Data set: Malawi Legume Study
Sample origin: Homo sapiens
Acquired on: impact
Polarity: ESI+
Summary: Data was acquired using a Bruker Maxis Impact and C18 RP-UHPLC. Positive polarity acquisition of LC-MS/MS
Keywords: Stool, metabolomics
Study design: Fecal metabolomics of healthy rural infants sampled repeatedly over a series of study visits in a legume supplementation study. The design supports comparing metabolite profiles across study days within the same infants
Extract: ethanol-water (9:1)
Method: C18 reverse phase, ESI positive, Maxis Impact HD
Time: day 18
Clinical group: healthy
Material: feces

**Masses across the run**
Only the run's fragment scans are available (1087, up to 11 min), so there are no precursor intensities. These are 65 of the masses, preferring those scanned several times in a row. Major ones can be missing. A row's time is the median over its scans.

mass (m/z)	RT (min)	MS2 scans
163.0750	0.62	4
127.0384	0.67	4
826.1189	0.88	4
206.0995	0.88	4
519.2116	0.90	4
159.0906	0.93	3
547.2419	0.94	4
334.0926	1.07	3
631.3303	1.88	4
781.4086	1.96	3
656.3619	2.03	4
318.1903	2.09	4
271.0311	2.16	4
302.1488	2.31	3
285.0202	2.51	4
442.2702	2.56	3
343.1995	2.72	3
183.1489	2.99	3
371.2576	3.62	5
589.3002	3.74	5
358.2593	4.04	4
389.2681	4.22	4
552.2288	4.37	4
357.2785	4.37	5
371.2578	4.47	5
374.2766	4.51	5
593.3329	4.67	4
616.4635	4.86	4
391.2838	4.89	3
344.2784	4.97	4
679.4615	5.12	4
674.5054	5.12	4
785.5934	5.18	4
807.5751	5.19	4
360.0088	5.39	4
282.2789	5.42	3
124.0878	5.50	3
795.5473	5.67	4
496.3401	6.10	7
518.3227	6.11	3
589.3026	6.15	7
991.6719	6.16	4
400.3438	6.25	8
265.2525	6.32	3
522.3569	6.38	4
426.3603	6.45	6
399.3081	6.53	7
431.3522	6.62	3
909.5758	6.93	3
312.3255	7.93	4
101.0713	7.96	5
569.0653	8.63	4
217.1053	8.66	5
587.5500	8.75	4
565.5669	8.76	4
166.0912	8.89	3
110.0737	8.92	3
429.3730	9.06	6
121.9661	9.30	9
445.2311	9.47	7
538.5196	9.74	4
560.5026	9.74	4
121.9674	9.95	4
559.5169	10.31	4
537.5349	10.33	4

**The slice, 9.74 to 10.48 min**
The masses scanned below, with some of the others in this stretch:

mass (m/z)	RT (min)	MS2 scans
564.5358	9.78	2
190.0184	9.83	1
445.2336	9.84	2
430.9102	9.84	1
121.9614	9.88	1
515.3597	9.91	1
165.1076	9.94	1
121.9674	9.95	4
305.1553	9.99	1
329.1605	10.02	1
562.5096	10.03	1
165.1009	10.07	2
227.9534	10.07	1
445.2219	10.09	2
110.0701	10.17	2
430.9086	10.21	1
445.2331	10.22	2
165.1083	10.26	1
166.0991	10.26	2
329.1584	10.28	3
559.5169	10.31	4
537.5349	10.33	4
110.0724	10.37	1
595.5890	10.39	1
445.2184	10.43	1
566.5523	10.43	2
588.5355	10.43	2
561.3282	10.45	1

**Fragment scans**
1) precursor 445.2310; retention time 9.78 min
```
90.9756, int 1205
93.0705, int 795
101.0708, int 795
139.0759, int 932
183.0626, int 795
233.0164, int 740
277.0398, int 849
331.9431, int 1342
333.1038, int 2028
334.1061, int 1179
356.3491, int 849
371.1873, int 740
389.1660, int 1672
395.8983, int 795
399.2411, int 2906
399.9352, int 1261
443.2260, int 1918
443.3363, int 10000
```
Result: By mass alone: 101.0708 C4H9N2O+, 93.0705 C7H9+.

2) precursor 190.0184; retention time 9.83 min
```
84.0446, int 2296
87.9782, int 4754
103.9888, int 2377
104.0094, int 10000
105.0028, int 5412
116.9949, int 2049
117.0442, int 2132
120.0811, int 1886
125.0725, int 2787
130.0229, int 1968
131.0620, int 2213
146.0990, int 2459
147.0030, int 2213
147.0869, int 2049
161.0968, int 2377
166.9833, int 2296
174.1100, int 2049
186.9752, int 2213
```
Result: By mass alone: 117.0442 C7H5N2+, 84.0446 C4H6NO+. Often a marker: 84.0446 (glutamate or glutamine fragment); isomers are possible.

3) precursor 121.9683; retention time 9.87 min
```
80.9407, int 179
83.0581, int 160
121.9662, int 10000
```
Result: Likely inorganic or metal-containing ion. A better scan would help confirm this. Estimated probability 0.78.

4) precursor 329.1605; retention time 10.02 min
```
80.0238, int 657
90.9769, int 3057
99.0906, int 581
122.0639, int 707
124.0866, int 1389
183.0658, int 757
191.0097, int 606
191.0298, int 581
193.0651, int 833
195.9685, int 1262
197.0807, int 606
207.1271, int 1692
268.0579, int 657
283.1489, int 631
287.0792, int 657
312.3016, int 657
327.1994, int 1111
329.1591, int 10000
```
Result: By mass alone: 124.0866 C6H10N3+, 80.0238 C3H2N3+.

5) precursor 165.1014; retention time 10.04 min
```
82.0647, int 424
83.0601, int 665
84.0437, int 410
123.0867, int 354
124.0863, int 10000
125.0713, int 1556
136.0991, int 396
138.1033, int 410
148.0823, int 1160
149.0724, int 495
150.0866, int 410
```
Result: By mass alone: 125.0713 C6H9N2O+, 124.0863 C6H10N3+, 83.0601 C4H7N2+.

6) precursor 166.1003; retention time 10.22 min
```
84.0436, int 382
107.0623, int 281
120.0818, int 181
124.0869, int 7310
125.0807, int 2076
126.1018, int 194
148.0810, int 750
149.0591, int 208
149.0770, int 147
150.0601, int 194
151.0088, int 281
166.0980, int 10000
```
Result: Unassigned.

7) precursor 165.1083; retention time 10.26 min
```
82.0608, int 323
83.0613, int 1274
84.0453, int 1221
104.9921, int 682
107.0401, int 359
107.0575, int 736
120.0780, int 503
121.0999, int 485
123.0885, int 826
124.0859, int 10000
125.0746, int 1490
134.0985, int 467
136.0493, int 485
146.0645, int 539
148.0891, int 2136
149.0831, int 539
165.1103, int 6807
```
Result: Not annotated.

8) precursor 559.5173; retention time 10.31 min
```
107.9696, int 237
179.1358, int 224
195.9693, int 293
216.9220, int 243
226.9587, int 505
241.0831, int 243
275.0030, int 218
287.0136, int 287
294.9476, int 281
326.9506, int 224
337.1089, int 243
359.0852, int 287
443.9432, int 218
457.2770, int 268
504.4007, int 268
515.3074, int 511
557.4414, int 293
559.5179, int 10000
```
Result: Best ion formula, uncertain: C34H68N2NaO2+. This ion alone may not settle the call.

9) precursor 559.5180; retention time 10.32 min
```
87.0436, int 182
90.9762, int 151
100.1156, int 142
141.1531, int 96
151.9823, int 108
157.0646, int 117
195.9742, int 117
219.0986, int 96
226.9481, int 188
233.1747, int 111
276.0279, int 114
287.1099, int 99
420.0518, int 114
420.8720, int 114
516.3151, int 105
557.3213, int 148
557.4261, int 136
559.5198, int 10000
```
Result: Best ion formula, uncertain: C34H68N2NaO2+. This ion alone may not settle the call.

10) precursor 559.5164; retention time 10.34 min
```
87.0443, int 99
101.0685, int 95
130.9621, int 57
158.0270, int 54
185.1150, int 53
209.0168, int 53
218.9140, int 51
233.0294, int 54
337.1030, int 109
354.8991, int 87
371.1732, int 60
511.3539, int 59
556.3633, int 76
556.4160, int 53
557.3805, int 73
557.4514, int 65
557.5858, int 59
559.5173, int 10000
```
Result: Best ion formula, uncertain: C34H68N2NaO2+. This ion alone may not settle the call.

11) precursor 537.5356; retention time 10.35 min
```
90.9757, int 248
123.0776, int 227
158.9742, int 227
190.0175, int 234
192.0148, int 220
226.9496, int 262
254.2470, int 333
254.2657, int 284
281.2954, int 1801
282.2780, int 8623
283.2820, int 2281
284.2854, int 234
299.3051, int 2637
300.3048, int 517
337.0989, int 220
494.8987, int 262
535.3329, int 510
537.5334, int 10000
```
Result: Ion C34H69N2O2+, likely [M+H]+ of C34H68N2O2; structure open. A better scan would help confirm this. Estimated probability 0.74.
Assigned peaks:
537.5334: C34H69N2O2+ (precursor)
299.3051: C18H39N2O+
282.2780: C18H36NO+
281.2954: C18H37N2+
Ranked candidates for C34H68N2O2 [M+H]+:
N-[2-(hexadecanoylamino)ethyl]hexadecanamide, CCCCCCCCCCCCCCCC(=O)NCCNC(=O)CCCCCCCCCCCCCCC (0.18)
2-hexyl-N-[2-(2-hexyldecanoylamino)ethyl]decanamide, CCCCCCCCC(CCCCCC)C(=O)NCCNC(=O)C(CCCCCC)CCCCCCCC (0.04)
something else (0.78)

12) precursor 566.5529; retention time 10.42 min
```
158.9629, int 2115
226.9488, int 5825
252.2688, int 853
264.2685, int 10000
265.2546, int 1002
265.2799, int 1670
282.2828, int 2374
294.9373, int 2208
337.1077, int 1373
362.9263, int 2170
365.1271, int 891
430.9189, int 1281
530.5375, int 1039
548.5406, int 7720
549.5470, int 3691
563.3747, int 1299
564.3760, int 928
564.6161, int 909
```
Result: Composition C36H72NO3+; not identified further. A better scan would help confirm this.

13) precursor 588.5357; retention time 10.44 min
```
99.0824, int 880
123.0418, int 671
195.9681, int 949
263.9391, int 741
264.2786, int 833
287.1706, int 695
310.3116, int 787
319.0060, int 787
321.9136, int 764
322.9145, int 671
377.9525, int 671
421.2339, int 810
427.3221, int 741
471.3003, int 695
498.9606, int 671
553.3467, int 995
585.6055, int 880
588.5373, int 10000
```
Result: Best ion formula, uncertain: C38H70NO3+. A better scan would help confirm this.

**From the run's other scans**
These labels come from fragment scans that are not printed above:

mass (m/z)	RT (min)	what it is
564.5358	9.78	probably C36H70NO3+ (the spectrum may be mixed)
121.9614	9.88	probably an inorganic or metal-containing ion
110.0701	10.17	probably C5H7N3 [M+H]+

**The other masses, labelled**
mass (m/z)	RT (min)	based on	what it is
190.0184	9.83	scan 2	unknown
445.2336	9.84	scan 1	unknown
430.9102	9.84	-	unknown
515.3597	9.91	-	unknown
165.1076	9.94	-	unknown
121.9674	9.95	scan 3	probably an inorganic or metal-containing ion
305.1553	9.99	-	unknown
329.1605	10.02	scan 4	unknown
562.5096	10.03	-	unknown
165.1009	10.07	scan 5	unknown
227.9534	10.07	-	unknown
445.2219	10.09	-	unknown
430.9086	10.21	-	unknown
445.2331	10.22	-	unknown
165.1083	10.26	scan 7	unknown
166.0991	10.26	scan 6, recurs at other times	unknown (perhaps background, or a peak's tail)
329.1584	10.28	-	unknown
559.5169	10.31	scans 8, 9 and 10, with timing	probably [M+Na]+ of the molecule that gives 537.5349 (C34H68N2O2)
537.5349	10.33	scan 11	probably C34H68N2O2 [M+H]+
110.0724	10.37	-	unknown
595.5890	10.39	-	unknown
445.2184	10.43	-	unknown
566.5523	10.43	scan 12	probably C36H72NO3+
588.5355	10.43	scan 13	tentatively C38H70NO3+
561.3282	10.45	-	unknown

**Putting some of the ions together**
- At 10.33 min, 2 masses probably come from one molecule, C34H68N2O2: 537.5349 [M+H]+ and 559.5169 [M+Na]+.